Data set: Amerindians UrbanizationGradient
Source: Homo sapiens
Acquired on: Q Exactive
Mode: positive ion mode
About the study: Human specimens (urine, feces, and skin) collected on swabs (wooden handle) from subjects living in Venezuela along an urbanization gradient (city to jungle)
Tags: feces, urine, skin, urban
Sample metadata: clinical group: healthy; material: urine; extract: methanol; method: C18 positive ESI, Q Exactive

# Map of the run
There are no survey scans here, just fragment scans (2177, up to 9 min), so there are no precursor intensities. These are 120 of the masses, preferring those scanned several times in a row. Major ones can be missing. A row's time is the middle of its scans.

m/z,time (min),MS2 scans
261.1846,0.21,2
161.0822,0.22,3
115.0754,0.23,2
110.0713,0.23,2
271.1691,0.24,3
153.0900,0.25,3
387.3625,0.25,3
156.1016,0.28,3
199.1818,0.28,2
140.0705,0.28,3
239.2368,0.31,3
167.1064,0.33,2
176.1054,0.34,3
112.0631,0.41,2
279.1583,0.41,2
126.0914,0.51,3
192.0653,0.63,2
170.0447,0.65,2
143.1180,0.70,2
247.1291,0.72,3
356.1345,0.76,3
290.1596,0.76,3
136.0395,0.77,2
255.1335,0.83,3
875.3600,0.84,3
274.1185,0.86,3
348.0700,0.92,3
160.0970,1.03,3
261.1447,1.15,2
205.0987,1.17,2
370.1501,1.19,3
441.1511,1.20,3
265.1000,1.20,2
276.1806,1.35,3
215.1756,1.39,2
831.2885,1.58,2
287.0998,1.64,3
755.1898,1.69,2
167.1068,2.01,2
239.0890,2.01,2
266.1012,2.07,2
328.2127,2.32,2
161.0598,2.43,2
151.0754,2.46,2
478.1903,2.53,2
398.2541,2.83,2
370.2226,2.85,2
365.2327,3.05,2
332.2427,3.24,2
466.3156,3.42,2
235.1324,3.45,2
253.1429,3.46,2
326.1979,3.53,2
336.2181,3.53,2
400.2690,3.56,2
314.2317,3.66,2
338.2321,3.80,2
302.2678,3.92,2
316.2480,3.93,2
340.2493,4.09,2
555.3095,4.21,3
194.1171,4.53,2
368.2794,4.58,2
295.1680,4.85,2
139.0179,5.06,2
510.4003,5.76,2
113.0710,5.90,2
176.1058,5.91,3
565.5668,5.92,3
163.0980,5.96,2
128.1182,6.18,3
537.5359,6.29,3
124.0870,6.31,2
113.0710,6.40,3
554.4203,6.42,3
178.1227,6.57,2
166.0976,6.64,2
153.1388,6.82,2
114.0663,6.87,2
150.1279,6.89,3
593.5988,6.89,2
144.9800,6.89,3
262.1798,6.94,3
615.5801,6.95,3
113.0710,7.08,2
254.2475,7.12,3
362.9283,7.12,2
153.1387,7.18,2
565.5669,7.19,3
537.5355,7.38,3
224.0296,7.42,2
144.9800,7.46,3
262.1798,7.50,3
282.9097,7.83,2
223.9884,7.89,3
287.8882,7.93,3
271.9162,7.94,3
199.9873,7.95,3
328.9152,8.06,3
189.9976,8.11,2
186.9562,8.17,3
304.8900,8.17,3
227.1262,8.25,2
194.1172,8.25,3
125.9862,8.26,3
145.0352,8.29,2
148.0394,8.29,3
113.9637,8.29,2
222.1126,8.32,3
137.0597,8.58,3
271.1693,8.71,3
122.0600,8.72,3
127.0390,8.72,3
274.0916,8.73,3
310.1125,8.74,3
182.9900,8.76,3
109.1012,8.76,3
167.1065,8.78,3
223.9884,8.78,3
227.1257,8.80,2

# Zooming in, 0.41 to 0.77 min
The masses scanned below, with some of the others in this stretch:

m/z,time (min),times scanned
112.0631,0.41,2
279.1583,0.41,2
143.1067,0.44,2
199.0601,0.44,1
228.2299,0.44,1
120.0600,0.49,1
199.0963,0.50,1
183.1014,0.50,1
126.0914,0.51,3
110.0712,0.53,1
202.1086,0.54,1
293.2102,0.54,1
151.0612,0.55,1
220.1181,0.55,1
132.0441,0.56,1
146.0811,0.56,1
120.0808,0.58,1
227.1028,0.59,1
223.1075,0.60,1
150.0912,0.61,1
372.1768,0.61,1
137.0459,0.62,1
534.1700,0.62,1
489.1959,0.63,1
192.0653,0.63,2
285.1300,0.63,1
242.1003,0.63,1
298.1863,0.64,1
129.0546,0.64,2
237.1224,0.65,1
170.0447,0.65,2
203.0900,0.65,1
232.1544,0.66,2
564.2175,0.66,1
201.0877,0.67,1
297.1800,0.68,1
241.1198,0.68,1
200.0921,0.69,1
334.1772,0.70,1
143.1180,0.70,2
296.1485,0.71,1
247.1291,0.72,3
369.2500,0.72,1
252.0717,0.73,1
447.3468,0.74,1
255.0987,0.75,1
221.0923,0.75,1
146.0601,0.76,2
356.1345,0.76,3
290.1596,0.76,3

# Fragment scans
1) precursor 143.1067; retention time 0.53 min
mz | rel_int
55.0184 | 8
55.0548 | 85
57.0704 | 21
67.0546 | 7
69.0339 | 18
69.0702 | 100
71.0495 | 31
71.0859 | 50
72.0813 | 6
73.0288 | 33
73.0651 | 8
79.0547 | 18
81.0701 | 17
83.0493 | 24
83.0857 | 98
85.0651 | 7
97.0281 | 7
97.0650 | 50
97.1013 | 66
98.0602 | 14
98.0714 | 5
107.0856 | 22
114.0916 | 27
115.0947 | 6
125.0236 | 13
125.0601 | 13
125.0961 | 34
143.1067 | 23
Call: Fragments: 83.0857 C6H11+, 69.0702 C5H9+. Ion C8H15O2+, likely [M+H]+ of C8H14O2; structure open. (p = 0.81).
Ranked candidates for C8H14O2 [M+H]+:
- CCCC1CCCC(=O)O1, p=0.10
- other, p=0.90

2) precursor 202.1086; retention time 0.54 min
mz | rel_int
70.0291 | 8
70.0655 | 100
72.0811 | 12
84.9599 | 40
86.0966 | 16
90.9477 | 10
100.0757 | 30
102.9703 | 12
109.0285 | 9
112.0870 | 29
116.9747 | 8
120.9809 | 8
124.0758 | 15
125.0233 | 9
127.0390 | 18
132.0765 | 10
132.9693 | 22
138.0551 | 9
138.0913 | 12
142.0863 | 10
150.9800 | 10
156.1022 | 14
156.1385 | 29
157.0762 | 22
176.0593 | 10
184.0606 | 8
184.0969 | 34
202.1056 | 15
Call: Ion formula probably C9H16NO4+. A better scan would help confirm this. (p = 0.80)

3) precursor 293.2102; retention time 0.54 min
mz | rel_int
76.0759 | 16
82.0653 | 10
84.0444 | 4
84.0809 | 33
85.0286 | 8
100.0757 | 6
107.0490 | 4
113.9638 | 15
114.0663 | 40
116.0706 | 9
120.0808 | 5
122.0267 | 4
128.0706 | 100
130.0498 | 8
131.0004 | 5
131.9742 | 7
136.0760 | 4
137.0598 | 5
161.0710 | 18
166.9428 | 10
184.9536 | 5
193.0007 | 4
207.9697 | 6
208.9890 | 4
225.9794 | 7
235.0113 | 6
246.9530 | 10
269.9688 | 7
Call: By mass alone: 114.0663 C4H8N3O+, 85.0286 C4H5O2+, 84.0809 C5H10N+, 82.0653 C5H8N+, 76.0759 C3H10NO+.

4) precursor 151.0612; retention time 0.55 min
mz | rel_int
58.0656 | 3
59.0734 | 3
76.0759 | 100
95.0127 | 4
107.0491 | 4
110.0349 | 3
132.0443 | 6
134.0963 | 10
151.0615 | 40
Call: The ion is C6H7N4O+. A better scan would help confirm this. Some main peaks are unassigned, so the spectrum may be mixed.

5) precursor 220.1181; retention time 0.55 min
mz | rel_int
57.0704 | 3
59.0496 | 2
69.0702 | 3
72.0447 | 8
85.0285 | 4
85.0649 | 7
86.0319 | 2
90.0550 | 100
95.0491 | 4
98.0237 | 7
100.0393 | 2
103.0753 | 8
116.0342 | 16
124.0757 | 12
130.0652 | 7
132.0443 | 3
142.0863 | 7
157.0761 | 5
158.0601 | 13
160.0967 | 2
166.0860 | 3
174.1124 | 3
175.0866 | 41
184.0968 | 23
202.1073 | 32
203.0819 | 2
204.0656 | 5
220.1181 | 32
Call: Fragments: 202.1073 C9H16NO4+, 90.0550 C3H8NO2+. [M+H]+ of C9H17NO5: pantothenic acid, CC(C)(CO)C(O)C(=O)NCCC(=O)O. (p = 0.95).
Ranked candidates for C9H17NO5 [M+H]+:
- pantothenic acid, CC(C)(CO)C(O)C(=O)NCCC(=O)O, p=0.95
- other, p=0.05

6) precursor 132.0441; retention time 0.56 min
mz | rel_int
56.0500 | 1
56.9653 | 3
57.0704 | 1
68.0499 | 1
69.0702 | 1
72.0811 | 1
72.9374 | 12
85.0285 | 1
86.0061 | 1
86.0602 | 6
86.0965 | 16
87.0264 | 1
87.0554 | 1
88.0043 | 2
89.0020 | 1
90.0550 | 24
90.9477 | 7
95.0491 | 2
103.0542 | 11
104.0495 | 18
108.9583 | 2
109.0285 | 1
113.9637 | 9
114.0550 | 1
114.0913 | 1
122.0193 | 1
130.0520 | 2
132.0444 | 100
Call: Ion formula probably C8H6NO+. Possibly formed in the source.

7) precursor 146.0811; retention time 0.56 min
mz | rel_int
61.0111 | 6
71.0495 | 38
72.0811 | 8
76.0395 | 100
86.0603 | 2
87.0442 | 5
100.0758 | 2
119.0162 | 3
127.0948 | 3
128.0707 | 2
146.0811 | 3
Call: Fragments: 87.0442 C4H7O2+, 76.0395 C2H6NO2+, 72.0811 C4H10N+, 71.0495 C4H7O+. Tentatively N-Isobutyrylglycine, CC(C)C(=O)NCC(=O)O (C6H11NO3, [M+H]+). (p = 0.66). Class: Carboxylic acids and derivatives.
Ranked candidates for C6H11NO3 [M+H]+:
- N-Isobutyrylglycine, CC(C)C(=O)NCC(=O)O, p=0.66
- N-butyrylglycine, CCCC(=O)NCC(=O)O, p=0.11
- other, p=0.23

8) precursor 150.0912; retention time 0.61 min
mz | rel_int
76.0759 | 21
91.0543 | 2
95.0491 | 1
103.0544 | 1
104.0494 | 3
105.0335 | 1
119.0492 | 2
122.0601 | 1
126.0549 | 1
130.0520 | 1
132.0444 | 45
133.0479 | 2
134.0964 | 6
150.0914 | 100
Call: Peaks explained: 104.0494 C7H6N+, 91.0543 C7H7+. The ion is C9H12NO+.

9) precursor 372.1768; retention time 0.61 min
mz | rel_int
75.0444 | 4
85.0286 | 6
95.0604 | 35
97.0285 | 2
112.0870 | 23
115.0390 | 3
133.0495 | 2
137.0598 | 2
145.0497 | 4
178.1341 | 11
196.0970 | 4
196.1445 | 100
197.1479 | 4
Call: Ion formula probably C16H26N3O7+. This ion alone may not settle the call. (p = 0.61)

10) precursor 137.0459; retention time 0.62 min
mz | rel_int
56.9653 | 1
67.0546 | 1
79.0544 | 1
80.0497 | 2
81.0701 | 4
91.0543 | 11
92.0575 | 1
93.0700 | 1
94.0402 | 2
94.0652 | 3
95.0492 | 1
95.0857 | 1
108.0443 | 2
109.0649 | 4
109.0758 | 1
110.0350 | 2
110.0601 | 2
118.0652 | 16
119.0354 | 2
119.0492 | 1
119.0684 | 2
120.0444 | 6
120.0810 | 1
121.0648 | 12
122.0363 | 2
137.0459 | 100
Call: Assigned ions: 119.0354 C5H3N4+, 110.0350 C4H4N3O+, 94.0402 C4H4N3+. Ion C5H5N4O+, likely [M+H]+ of C5H4N4O; structure open.

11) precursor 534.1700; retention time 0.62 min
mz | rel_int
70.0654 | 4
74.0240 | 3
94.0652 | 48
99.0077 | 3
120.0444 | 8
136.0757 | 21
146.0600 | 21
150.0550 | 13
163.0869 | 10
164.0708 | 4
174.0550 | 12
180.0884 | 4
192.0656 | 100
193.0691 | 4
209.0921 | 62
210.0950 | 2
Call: By mass alone: 136.0757 C8H10NO+, 94.0652 C6H8N+.

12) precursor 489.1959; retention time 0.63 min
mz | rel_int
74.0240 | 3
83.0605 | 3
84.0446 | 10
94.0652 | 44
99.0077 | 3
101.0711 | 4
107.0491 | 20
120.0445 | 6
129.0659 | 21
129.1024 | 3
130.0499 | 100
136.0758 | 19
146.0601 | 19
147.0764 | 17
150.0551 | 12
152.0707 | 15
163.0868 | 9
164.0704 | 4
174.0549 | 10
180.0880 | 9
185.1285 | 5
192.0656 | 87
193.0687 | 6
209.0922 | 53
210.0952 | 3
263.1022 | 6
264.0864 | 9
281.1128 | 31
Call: By mass alone: 136.0758 C8H10NO+, 130.0499 C5H8NO3+, 129.0659 C5H9N2O2+, 107.0491 C7H7O+, 94.0652 C6H8N+.

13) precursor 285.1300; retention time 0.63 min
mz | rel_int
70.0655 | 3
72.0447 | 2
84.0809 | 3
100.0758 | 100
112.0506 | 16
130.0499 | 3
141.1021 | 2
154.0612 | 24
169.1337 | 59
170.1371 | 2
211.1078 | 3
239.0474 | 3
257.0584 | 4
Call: Candidate ion formulas, none certain: C10H17N6O4+, score 0.10. By mass alone: 154.0612 C6H8N3O2+, 112.0506 C4H6N3O+.

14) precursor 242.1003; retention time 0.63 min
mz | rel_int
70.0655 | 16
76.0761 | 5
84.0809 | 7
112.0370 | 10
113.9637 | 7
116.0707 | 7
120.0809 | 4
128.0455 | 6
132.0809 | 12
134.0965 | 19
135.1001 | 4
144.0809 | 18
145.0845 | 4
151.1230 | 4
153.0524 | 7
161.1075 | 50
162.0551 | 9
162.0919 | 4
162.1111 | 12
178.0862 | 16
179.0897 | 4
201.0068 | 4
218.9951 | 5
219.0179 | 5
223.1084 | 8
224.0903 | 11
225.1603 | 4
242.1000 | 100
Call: Appears at about the same time as scan 5, and together they fit one molecule, C9H17NO5, as [M+H]+ there and [M+Na]+ here. That would make the ion C9H17NNaO5+.

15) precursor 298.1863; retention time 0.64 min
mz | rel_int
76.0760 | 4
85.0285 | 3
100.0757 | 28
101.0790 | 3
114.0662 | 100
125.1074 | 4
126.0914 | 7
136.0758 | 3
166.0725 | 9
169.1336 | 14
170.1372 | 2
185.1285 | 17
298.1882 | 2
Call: By mass alone: 169.1336 C9H17N2O+, 166.0725 C6H8N5O+, 114.0662 C4H8N3O+.

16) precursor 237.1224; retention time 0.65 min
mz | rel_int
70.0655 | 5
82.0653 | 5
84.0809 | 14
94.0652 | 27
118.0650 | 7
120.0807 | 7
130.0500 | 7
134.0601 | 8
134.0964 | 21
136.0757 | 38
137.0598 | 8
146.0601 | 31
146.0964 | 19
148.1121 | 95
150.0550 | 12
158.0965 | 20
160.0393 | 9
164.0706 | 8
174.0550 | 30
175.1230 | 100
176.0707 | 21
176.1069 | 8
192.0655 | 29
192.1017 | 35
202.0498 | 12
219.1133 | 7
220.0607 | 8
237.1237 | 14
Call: Assigned product ions: 175.1230 C11H15N2+, 148.1121 C10H14N+. The ion is C12H17N2O3+. (p = 1.00).
Ranked candidates for C12H18N2O4 [M+H-H2O]+:
- pyrraline, NC(CCCCn1c(C=O)ccc1CO)C(=O)O, p=0.25
- other, p=0.75

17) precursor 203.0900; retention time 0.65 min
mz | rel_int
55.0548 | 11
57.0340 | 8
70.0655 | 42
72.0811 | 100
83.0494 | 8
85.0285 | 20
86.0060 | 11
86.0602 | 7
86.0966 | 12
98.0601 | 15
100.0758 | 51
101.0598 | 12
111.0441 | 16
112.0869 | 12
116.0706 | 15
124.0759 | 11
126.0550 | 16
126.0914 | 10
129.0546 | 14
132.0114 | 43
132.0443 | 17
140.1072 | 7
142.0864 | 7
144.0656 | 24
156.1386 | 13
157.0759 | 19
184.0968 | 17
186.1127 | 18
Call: By mass alone: 144.0656 C6H10NO3+, 100.0758 C5H10NO+, 85.0285 C4H5O2+, 72.0811 C4H10N+, 70.0655 C4H8N+.

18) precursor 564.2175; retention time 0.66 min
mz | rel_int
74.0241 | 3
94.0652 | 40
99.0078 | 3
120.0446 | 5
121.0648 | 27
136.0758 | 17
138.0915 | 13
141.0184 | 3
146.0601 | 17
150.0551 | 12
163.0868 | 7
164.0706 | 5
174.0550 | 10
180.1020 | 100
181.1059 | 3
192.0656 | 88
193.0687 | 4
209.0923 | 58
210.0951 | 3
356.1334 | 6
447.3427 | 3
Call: By mass alone: 138.0915 C8H12NO+, 136.0758 C8H10NO+, 121.0648 C8H9O+, 94.0652 C6H8N+.

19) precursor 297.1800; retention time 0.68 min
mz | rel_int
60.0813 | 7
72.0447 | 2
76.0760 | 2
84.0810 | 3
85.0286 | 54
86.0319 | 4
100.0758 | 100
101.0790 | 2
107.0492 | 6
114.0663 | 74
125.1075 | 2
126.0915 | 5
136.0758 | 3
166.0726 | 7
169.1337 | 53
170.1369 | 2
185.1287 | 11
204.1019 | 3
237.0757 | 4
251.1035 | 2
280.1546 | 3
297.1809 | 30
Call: Peaks explained: 169.1337 C9H17N2O+, 100.0758 C5H10NO+, 85.0286 C4H5O2+. Ion formula probably C15H25N2O4+. (p = 0.73)

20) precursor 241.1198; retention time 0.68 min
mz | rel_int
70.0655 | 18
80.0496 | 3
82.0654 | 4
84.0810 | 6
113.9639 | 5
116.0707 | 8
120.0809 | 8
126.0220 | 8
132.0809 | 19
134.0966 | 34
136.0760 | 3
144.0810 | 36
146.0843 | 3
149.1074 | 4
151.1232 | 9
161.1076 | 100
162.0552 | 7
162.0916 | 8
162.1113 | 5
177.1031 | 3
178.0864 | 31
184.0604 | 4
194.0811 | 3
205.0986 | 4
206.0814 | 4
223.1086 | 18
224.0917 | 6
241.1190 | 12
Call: Ion C11H17N2O4+, likely [M+H]+ of C11H16N2O4; structure open. (p = 0.70)

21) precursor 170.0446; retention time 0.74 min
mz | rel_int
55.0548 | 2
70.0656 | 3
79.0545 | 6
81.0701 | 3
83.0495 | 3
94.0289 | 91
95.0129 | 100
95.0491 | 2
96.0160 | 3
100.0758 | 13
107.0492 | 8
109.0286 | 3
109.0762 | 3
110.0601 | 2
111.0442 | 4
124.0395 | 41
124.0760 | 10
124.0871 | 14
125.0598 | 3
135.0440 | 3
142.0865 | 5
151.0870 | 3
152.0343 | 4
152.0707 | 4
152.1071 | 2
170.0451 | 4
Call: Fragment formulas: 124.0395 C6H6NO2+, 95.0129 C5H3O2+, 94.0289 C5H4NO+, 79.0545 C6H7+. Tentatively N-(2-furoyl)glycine, O=C(O)CNC(=O)c1ccco1 (C7H7NO4, [M+H]+). (p = 0.57).
Ranked candidates for C7H7NO4 [M+H]+:
- N-(2-furoyl)glycine, O=C(O)CNC(=O)c1ccco1, p=0.57
- other, p=0.43

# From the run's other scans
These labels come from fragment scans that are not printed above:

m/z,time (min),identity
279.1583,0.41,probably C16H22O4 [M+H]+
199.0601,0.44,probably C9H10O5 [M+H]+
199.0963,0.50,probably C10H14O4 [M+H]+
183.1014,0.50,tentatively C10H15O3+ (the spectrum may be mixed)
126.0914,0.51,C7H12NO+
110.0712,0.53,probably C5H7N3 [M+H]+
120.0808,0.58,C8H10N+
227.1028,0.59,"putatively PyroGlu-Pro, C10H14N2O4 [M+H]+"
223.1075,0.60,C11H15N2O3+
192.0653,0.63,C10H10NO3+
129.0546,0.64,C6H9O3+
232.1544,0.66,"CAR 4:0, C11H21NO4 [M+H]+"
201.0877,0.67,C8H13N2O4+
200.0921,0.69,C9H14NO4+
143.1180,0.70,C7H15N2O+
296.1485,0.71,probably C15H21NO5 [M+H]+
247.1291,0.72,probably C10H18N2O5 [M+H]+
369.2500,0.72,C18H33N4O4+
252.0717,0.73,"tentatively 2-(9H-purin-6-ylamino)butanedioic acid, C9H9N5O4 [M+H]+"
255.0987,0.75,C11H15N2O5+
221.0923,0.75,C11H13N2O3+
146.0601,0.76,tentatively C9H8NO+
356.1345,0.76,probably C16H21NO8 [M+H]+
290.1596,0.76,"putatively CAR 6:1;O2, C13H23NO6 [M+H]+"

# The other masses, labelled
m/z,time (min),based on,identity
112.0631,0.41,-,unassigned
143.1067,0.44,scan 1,probably C8H14O2 [M+H]+
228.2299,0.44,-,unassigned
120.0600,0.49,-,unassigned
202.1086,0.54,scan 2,tentatively C9H16NO4+
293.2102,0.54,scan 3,unassigned
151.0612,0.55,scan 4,probably C6H7N4O+ (the spectrum may be mixed)
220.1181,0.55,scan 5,"pantothenic acid, C9H17NO5 [M+H]+"
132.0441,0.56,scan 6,tentatively C8H6NO+
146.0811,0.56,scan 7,"tentatively N-Isobutyrylglycine, C6H11NO3 [M+H]+"
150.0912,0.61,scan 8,probably C9H12NO+
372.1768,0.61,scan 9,tentatively C16H26N3O7+
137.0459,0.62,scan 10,probably C5H4N4O [M+H]+
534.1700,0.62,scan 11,unassigned
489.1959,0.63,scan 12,unassigned
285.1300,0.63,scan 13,unassigned
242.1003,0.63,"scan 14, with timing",probably [M+Na]+ of the molecule that gives 220.1181 (pantothenic acid)
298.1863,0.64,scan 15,unassigned
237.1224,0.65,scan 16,C12H17N2O3+
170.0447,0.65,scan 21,"tentatively N-(2-furoyl)glycine, C7H7NO4 [M+H]+"
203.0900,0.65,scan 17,unassigned
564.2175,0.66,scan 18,unassigned
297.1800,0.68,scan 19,tentatively C15H25N2O4+
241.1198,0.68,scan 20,probably C11H16N2O4 [M+H]+
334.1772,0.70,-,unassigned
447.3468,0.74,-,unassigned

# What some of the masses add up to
- At 0.55 min, 2 masses probably come from one molecule, pantothenic acid (C9H17NO5): 220.1181 [M+H]+ and 242.1003 [M+Na]+.